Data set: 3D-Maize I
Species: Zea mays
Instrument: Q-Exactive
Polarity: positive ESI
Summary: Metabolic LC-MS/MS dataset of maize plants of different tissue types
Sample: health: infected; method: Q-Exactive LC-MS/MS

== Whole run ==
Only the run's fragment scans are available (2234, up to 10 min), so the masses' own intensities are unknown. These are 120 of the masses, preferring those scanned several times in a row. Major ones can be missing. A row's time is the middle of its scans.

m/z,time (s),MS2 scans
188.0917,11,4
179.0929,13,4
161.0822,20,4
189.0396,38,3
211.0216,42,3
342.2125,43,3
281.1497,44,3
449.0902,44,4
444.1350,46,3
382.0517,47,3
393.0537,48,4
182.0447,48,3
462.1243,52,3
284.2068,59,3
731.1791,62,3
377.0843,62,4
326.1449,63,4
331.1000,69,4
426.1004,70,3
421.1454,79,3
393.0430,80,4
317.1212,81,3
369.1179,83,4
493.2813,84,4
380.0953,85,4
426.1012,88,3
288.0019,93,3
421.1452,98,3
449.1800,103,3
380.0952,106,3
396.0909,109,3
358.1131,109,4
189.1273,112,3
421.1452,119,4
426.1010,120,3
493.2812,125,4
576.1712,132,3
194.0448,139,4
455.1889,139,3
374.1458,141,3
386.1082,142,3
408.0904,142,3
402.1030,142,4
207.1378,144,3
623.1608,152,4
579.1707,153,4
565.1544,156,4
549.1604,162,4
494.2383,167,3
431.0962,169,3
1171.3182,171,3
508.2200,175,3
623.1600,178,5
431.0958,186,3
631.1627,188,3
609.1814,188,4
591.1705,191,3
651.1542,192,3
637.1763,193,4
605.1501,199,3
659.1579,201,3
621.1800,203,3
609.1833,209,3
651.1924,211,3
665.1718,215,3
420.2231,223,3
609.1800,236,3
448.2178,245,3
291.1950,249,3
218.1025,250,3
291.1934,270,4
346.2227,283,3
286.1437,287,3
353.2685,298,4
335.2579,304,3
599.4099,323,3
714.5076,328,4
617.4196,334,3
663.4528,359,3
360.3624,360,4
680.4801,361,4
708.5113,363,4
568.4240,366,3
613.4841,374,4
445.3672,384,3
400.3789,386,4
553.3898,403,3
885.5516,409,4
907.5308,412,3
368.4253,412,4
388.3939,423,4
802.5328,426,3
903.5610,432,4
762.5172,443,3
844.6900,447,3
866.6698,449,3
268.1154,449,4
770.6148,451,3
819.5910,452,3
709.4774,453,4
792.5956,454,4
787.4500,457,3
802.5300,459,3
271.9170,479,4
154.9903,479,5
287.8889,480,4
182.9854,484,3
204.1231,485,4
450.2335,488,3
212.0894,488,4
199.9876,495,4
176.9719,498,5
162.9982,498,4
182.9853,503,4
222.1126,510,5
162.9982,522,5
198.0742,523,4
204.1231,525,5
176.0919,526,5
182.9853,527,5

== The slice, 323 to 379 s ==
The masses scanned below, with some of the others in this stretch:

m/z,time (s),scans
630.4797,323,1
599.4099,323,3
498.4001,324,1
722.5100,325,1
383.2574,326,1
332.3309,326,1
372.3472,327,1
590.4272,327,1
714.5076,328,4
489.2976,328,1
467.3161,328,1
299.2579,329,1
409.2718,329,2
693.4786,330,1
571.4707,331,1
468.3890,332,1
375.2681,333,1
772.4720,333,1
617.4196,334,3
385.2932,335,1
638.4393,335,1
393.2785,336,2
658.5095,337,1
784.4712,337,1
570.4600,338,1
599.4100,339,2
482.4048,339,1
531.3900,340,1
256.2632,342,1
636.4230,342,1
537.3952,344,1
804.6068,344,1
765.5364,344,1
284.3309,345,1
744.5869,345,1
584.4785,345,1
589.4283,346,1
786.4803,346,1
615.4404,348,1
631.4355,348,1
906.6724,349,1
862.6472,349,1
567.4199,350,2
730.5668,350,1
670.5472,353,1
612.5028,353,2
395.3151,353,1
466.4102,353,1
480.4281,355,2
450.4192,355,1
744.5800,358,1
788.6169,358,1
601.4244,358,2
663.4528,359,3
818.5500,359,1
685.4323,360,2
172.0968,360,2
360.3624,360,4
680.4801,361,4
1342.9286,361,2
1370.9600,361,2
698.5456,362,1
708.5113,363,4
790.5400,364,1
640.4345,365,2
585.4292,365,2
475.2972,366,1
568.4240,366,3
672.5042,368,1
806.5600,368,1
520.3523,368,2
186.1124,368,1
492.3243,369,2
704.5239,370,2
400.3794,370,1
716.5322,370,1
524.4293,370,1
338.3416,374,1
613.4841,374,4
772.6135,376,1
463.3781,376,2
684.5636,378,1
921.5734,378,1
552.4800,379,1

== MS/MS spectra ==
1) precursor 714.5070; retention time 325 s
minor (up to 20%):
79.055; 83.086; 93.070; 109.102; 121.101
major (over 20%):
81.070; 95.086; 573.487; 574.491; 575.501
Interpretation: Ion formula C39H73NO8P+; adduct and structure open. Estimated probability 0.99. Class: Glycerophospholipids.
Annotated peaks:
79.055 = C6H7+
81.070 = C6H9+
83.086 = C6H11+
93.070 = C7H9+
95.086 = C7H11+
109.102 = C8H13+
121.101 = C9H13+
573.487 = C37H65O4+

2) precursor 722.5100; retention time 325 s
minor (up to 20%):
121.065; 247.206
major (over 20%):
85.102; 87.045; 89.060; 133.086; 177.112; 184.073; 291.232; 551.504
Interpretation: The ion is best explained as C41H73NO7P+.
Annotated peaks:
85.102 = C6H13+
87.045 = C4H7O2+
121.065 = C8H9O+
184.073 = C5H15NO4P+
247.206 = C17H27O+
291.232 = C19H31O2+
551.504 = C35H67O4+

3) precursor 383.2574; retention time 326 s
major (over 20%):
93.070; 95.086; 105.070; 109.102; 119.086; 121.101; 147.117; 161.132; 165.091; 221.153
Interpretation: Ion formula C25H35O3+; adduct and structure open. Estimated probability 1.00.
Annotated peaks:
93.070 = C7H9+
95.086 = C7H11+
105.070 = C8H9+
109.102 = C8H13+
119.086 = C9H11+
121.101 = C9H13+
147.117 = C11H15+
161.132 = C12H17+
165.091 = C10H13O2+
221.153 = C14H21O2+

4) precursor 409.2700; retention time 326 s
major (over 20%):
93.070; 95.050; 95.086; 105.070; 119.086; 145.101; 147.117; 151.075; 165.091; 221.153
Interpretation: Candidate ion formulas, none certain: C22H37N2O5+, score 0.79. Assuming C22H37N2O5+: fragments: 221.153 C14H21O2+, 165.091 C10H13O2+, 151.075 C9H11O2+, 147.117 C11H15+, 145.101 C11H13+, 119.086 C9H11+, 105.070 C8H9+, 95.086 C7H11+, 95.050 C6H7O+, 93.070 C7H9+. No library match.

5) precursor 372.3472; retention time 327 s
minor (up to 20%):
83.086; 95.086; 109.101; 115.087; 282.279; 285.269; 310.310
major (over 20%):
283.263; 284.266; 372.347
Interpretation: [M]+ of C22H46NO3; probably 2-hexadecanoyloxyethyl-(2-hydroxyethyl)-dimethylazanium, CCCCCCCCCCCCCCCC(=O)OCC[N+](C)(C)CCO or a near isomer. Estimated probability 0.82.
Annotated peaks:
283.263 = C18H35O2+
372.347 = C22H46NO3+ (precursor)

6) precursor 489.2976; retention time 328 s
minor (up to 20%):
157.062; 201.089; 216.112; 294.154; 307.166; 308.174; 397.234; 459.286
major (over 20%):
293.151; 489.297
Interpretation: Ion C30H42NaO4+, likely [M+Na]+ of C30H42O4; structure open. Estimated probability 0.95.
Annotated peaks:
157.062 = C9H10NaO+
201.089 = C11H14NaO2+
293.151 = C18H22NaO2+
307.166 = C19H24NaO2+
459.286 = C29H40NaO3+
489.297 = C30H42NaO4+ (precursor)

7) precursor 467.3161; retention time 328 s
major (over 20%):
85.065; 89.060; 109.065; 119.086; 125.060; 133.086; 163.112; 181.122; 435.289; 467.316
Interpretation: Elutes with scan 6, and the two masses fit one molecule, C30H42O4, as [M+Na]+ there and [M+H]+ here. That would make the ion C30H43O4+.
Annotated peaks:
85.065 = C5H9O+
109.065 = C7H9O+
119.086 = C9H11+
125.060 = C7H9O2+
163.112 = C11H15O+
181.122 = C11H17O2+
435.289 = C29H39O3+
467.316 = C30H43O4+ (precursor)

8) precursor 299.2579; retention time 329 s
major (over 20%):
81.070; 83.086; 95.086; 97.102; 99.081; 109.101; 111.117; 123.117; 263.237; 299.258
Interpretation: Level 3: related to FA 18:2, with +H2O (+18.0106 Da). Ion formula C18H35O3+. Most simply water added: a hydrated form, or a less dehydrated ion of the same compound, position undetermined. The link is tentative.
Annotated peaks:
81.070 = C6H9+
83.086 = C6H11+
95.086 = C7H11+
97.102 = C7H13+
99.081 = C6H11O+
109.101 = C8H13+
111.117 = C8H15+
123.117 = C9H15+
263.237 = C18H31O+
299.258 = C18H35O3+ (precursor)

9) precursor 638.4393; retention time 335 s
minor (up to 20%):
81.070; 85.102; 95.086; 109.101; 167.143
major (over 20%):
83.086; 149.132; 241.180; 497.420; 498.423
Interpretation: Ion formula C32H65NO9P+; adduct and structure open. Estimated probability 1.00. Class: Glycerophospholipids.
Annotated peaks:
81.070 = C6H9+
83.086 = C6H11+
85.102 = C6H13+
95.086 = C7H11+
109.101 = C8H13+
149.132 = C11H17+
167.143 = C11H19O+
241.180 = C14H25O3+
497.420 = C30H57O5+

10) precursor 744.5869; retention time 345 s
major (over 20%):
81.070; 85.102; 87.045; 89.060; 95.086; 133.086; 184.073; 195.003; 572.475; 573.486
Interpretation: Level 3: PC O-34:2 | C42H82NO7P | [M+H]+.
Annotated peaks:
81.070 = C6H9+
85.102 = C6H13+
87.045 = C4H7O2+
95.086 = C7H11+
184.073 = C5H15NO4P+

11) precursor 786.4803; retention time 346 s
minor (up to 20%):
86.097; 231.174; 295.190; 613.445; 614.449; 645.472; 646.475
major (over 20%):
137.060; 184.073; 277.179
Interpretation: Low-mass fragments fit 86.097 C5H12N+. No formula scored well. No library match.

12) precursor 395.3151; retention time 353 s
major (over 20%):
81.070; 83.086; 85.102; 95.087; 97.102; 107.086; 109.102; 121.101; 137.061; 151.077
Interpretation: Ion formula C24H43O4+; adduct and structure open.

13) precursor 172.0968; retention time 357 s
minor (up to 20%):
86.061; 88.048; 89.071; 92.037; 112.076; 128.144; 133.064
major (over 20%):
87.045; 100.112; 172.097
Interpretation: Ion formula C8H14NO3+; adduct and structure open. Estimated probability 0.99.
Annotated peaks:
87.045 = C4H7O2+
100.112 = C6H14N+
172.097 = C8H14NO3+ (precursor)

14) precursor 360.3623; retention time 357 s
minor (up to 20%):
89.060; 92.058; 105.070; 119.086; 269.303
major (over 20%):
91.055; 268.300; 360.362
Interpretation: Ion formula C25H46N+; adduct and structure open. Estimated probability 1.00. Class: Benzene and substituted derivatives.
Annotated peaks:
91.055 = C7H7+
268.300 = C18H38N+
360.362 = C25H46N+ (precursor)

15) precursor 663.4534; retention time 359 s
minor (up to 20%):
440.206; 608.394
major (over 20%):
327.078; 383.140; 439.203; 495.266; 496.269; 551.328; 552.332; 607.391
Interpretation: C42H63O4P, seen as [M+H]+. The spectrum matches Tris(2,4-di-tert-butylphenyl)phosphate, CC(C)(C)c1ccc(OP(=O)(Oc2ccc(C(C)(C)C)cc2C(C)(C)C)Oc2ccc(C(C)(C)C)cc2C(C)(C)C)c(C(C)(C)C)c1 (MSI level 2). (Organic acids and derivatives > Organic phosphoric acids and derivatives).
Annotated peaks:
327.078 = C18H16O4P+
383.140 = C22H24O4P+
439.203 = C26H32O4P+
495.266 = C30H40O4P+
551.328 = C34H48O4P+
607.391 = C38H56O4P+

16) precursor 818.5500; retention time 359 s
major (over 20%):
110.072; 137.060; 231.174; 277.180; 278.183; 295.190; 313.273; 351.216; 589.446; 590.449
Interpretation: Low-mass fragments fit 110.072 C5H8N3+. Often a marker: 110.072 (histidine immonium); isomers are possible. No formula scored well. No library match.

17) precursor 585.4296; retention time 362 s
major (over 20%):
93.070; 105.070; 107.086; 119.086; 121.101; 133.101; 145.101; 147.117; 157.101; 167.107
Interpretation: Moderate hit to Antheraxanthin, CC(C=CC=C(C)C=CC1=C(C)CC(O)CC1(C)C)=CC=CC=C(C)C=CC=C(C)C=CC12OC1(C)CC(O)CC2(C)C; C40H56O3 as [M+H]+. The formula is firmer than the structure. Compound class: Lipids and lipid-like molecules / Prenol lipids.
Annotated peaks:
93.070 = C7H9+
105.070 = C8H9+
107.086 = C8H11+
119.086 = C9H11+
121.101 = C9H13+
133.101 = C10H13+
145.101 = C11H13+
147.117 = C11H15+
157.101 = C12H13+

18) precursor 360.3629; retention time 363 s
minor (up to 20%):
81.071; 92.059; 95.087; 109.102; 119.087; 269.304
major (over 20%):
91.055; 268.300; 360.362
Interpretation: [M]+ of C25H46N: Cetalkonium, CCCCCCCCCCCCCCCC[N+](C)(C)Cc1ccccc1, or an isomer much like it. Estimated probability 0.96. Class: Benzene and substituted derivatives.
Annotated peaks:
91.055 = C7H7+
268.300 = C18H38N+
360.362 = C25H46N+ (precursor)

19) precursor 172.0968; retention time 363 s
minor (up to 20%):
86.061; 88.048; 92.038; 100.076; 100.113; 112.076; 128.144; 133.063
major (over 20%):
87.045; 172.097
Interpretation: Ion formula C8H14NO3+; adduct and structure open. Estimated probability 0.99.
Annotated peaks:
87.045 = C4H7O2+
100.113 = C6H14N+
172.097 = C8H14NO3+ (precursor)

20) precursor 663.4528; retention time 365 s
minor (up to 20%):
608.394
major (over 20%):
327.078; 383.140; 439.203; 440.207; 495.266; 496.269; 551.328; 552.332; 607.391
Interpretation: C42H63O4P, seen as [M+H]+. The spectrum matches Tris(2,4-di-tert-butylphenyl)phosphate, CC(C)(C)c1ccc(OP(=O)(Oc2ccc(C(C)(C)C)cc2C(C)(C)C)Oc2ccc(C(C)(C)C)cc2C(C)(C)C)c(C(C)(C)C)c1 (MSI level 2). Class: Organic acids and derivatives > Organic phosphoric acids and derivatives.
Annotated peaks:
327.078 = C18H16O4P+
383.140 = C22H24O4P+
439.203 = C26H32O4P+
495.266 = C30H40O4P+
551.328 = C34H48O4P+
607.391 = C38H56O4P+

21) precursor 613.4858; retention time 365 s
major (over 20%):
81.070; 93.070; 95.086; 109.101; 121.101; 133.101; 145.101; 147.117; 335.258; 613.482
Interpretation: Ion C39H65O5+, likely [M+H]+ of C39H64O5; structure open. Estimated probability 0.96. Class: Glycerolipids.
Annotated peaks:
81.070 = C6H9+
93.070 = C7H9+
95.086 = C7H11+
109.101 = C8H13+
121.101 = C9H13+
133.101 = C10H13+
145.101 = C11H13+
147.117 = C11H15+
335.258 = C21H35O3+
613.482 = C39H65O5+ (precursor)

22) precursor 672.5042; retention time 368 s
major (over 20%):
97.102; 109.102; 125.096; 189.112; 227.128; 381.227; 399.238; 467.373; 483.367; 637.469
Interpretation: Ion formula probably C37H70NO9+.
Annotated peaks:
97.102 = C7H13+
109.102 = C8H13+
125.096 = C8H13O+
189.112 = C9H17O4+
227.128 = C12H19O4+
399.238 = C21H35O7+
467.373 = C28H51O5+
483.367 = C28H51O6+
637.469 = C37H65O8+

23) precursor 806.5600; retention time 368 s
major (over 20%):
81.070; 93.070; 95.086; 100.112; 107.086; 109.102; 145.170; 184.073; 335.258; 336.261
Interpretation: Low-mass fragments fit 145.170 C8H21N2+, 109.102 C8H13+, 107.086 C8H11+, 100.112 C6H14N+, 95.086 C7H11+, 93.070 C7H9+, 81.070 C6H9+. No formula scored well. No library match.

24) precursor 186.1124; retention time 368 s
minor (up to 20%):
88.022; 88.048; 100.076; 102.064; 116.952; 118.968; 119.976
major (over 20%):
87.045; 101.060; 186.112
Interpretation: Ion formula C9H16NO3+; adduct and structure open. Estimated probability 0.99.
Annotated peaks:
87.045 = C4H7O2+
100.076 = C5H10NO+
101.060 = C5H9O2+
186.112 = C9H16NO3+ (precursor)

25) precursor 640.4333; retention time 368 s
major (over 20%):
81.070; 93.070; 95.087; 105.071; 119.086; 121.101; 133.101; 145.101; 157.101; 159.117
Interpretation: Ion formula probably C42H58NO4+. Estimated probability 0.72.
Annotated peaks:
81.070 = C6H9+
93.070 = C7H9+
119.086 = C9H11+
121.101 = C9H13+
133.101 = C10H13+
145.101 = C11H13+
157.101 = C12H13+
159.117 = C12H15+

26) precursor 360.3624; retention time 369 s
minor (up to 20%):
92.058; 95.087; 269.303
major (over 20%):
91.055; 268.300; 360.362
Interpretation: [M]+ of C25H46N: Cetalkonium, CCCCCCCCCCCCCCCC[N+](C)(C)Cc1ccccc1, or an isomer much like it. Estimated probability 0.97. Class: Benzene and substituted derivatives.
Annotated peaks:
91.055 = C7H7+
268.300 = C18H38N+
360.362 = C25H46N+ (precursor)

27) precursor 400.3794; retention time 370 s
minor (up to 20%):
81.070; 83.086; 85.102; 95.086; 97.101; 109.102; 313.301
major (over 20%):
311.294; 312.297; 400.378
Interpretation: [M]+ of C24H50NO3; a weak lead is 2-hydroxyethyl-dimethyl-(2-octadecanoyloxyethyl)azanium, CCCCCCCCCCCCCCCCCC(=O)OCC[N+](C)(C)CCO or something close to it. Estimated probability 0.59.
Annotated peaks:
311.294 = C20H39O2+
400.378 = C24H50NO3+ (precursor)

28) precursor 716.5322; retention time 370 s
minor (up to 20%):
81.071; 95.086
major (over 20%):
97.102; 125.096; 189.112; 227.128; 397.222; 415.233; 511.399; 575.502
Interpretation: Ion formula probably C39H74NO10+.
Annotated peaks:
81.071 = C6H9+
95.086 = C7H11+
97.102 = C7H13+
125.096 = C8H13O+
189.112 = C9H17O4+
227.128 = C12H19O4+
415.233 = C21H35O8+
511.399 = C30H55O6+
575.502 = C37H67O4+

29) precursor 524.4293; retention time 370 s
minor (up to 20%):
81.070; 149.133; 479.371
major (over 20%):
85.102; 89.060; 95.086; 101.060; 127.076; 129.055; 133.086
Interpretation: Ion formula probably C31H58NO5+. Estimated probability 0.59.
Annotated peaks:
81.070 = C6H9+
85.102 = C6H13+
95.086 = C7H11+
101.060 = C5H9O2+
127.076 = C7H11O2+
129.055 = C6H9O3+
149.133 = C11H17+

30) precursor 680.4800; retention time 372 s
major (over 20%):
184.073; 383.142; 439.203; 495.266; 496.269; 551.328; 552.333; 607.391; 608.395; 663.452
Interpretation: This mass peaks at the same time as that of scan 15, and together they fit one molecule, C42H63O4P, as [M+H]+ there and [M+NH4]+ here. The ion is then C42H67NO4P+.
Annotated peaks:
184.073 = C5H15NO4P+
383.142 = C22H24O4P+
439.203 = C26H32O4P+
495.266 = C30H40O4P+
551.328 = C34H48O4P+
607.391 = C38H56O4P+
663.452 = C42H64O4P+

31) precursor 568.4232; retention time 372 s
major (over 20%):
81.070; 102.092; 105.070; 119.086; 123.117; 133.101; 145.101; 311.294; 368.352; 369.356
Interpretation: Low-mass fragments fit 145.101 C11H13+, 133.101 C10H13+, 123.117 C9H15+, 119.086 C9H11+, 105.070 C8H9+, 102.092 C5H12NO+, 81.070 C6H9+. No formula scored well. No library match.

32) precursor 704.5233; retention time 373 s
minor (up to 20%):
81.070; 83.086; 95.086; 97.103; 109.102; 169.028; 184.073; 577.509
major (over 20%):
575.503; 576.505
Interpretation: Ion formula C38H75NO8P+; adduct and structure open. Estimated probability 0.98. Class: Glycerophospholipids.
Annotated peaks:
81.070 = C6H9+
83.086 = C6H11+
95.086 = C7H11+
109.102 = C8H13+
184.073 = C5H15NO4P+
575.503 = C37H67O4+

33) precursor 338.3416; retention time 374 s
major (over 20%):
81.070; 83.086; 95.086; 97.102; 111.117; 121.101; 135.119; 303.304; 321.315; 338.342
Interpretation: Ion C22H44NO+, likely [M+H]+ of C22H43NO; structure open. Estimated probability 0.97. Class: Fatty Acyls.
Annotated peaks:
81.070 = C6H9+
83.086 = C6H11+
95.086 = C7H11+
97.102 = C7H13+
111.117 = C8H15+
121.101 = C9H13+
303.304 = C22H39+
321.315 = C22H41O+
338.342 = C22H44NO+ (precursor)

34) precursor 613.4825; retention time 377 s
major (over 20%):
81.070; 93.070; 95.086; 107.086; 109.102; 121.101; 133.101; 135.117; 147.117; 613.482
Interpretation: Ion C39H65O5+, likely [M+H]+ of C39H64O5; structure open. Estimated probability 0.94.
Annotated peaks:
81.070 = C6H9+
93.070 = C7H9+
95.086 = C7H11+
107.086 = C8H11+
109.102 = C8H13+
121.101 = C9H13+
133.101 = C10H13+
135.117 = C10H15+
147.117 = C11H15+
613.482 = C39H65O5+ (precursor)

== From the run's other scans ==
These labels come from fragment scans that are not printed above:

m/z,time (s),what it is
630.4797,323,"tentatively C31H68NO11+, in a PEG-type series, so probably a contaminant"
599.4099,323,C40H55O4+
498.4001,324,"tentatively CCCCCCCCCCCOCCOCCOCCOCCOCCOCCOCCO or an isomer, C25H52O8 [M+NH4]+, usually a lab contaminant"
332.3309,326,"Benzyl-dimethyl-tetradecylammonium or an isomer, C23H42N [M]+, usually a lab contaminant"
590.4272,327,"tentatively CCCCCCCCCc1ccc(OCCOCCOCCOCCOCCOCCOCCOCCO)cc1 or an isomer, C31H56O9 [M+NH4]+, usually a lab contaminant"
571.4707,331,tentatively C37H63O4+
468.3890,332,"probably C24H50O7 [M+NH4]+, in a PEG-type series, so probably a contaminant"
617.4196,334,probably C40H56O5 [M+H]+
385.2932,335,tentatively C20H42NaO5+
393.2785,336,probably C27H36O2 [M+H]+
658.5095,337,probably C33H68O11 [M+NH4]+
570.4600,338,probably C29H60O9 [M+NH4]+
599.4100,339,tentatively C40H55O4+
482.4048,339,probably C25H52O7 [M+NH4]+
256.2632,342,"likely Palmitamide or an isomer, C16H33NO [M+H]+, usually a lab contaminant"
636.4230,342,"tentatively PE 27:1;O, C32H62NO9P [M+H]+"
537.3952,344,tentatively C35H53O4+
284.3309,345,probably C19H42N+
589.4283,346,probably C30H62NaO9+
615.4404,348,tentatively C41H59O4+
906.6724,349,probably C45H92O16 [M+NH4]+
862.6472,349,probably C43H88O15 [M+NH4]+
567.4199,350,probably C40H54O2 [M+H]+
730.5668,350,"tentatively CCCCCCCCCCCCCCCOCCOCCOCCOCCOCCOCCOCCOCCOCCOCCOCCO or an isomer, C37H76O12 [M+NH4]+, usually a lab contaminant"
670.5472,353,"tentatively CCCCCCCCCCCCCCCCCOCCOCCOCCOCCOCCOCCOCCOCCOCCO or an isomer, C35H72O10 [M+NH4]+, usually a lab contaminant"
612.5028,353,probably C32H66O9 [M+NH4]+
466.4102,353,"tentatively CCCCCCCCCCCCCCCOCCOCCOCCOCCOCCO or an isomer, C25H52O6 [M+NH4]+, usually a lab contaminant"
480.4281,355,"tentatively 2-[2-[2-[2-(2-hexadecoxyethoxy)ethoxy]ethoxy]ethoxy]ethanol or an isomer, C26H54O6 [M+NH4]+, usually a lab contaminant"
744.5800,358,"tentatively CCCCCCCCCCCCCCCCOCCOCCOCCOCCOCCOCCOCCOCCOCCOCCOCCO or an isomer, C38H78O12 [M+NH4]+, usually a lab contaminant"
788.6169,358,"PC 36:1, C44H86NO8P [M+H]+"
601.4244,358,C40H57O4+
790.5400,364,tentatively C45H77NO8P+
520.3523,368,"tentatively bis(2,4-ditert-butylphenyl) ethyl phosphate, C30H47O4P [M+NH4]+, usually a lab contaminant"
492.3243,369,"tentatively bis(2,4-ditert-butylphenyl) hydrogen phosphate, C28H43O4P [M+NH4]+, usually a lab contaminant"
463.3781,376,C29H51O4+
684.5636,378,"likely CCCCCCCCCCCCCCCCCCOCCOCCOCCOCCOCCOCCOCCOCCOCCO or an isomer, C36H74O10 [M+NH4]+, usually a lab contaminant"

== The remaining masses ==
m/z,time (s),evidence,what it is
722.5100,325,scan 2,C41H73NO7P+
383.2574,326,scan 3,C25H35O3+
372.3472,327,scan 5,"likely 2-hexadecanoyloxyethyl-(2-hydroxyethyl)-dimethylazanium or an isomer, C22H46NO3 [M]+"
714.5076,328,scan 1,C39H73NO8P+
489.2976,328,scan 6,probably C30H42O4 [M+Na]+
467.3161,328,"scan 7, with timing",probably [M+H]+ of the molecule that gives 489.2976 (C30H42O4)
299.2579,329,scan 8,C18H35O3+
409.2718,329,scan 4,unlabelled
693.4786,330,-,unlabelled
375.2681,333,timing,probably [M+H-H2O]+ of the molecule that gives 393.2785 (C27H36O2)
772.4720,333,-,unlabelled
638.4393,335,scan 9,C32H65NO9P+
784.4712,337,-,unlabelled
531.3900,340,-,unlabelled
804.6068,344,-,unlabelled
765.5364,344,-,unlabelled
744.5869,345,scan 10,"PC O-34:2, C42H82NO7P [M+H]+"
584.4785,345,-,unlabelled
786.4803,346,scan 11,unlabelled
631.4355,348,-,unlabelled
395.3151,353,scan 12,probably C24H43O4+
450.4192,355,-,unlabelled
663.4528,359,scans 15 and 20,"putatively Tris(2,4-di-tert-butylphenyl)phosphate, C42H63O4P [M+H]+, usually a lab contaminant"
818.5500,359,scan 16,unlabelled
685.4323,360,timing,"probably [M+Na]+ of the molecule that gives 663.4528 (putatively Tris(2,4-di-tert-butylphenyl)phosphate), usually a lab contaminant"
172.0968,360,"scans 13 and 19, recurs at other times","C8H14NO3+ (perhaps background, or a peak's tail)"
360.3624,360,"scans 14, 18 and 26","Cetalkonium or an isomer, C25H46N [M]+, usually a lab contaminant"
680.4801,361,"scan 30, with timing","probably [M+NH4]+ of the molecule that gives 663.4528 (putatively Tris(2,4-di-tert-butylphenyl)phosphate), usually a lab contaminant"
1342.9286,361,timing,"probably [2M+NH4]+ of the molecule that gives 663.4528 (putatively Tris(2,4-di-tert-butylphenyl)phosphate), usually a lab contaminant"
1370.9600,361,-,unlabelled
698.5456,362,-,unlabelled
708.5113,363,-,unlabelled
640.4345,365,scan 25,tentatively C42H58NO4+
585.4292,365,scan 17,"tentatively Antheraxanthin or an isomer, C40H56O3 [M+H]+"
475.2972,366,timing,"probably [M+H]+ of the molecule that gives 492.3243 (C28H43O4P), usually a lab contaminant"
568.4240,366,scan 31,unlabelled
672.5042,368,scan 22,tentatively C37H70NO9+
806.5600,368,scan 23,unlabelled
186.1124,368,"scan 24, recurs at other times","C9H16NO3+ (perhaps background, or a peak's tail)"
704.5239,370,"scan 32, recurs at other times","C38H75NO8P+ (perhaps background, or a peak's tail)"
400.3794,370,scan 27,"tentatively 2-hydroxyethyl-dimethyl-(2-octadecanoyloxyethyl)azanium or an isomer, C24H50NO3 [M]+, usually a lab contaminant"
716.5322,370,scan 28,tentatively C39H74NO10+
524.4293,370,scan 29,tentatively C31H58NO5+
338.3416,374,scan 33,probably C22H43NO [M+H]+
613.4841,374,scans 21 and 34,probably C39H64O5 [M+H]+
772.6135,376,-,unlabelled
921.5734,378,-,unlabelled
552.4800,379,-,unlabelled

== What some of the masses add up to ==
- At 328 s, 2 masses probably come from one molecule, C30H42O4: 489.2976 [M+Na]+ and 467.3161 [M+H]+.
- At 336 s, 2 masses probably come from one molecule, C27H36O2: 393.2785 [M+H]+ and 375.2681 [M+H-H2O]+.
- At 359 s, 4 masses probably come from one molecule, putatively Tris(2,4-di-tert-butylphenyl)phosphate (C42H63O4P), usually a lab contaminant: 663.4528 [M+H]+, 685.4323 [M+Na]+, 680.4801 [M+NH4]+ and 1342.9286 [2M+NH4]+.
- At 369 s, 2 masses probably come from one molecule, tentatively bis(2,4-ditert-butylphenyl) hydrogen phosphate (C28H43O4P), usually a lab contaminant: 492.3243 [M+NH4]+ and 475.2972 [M+H]+.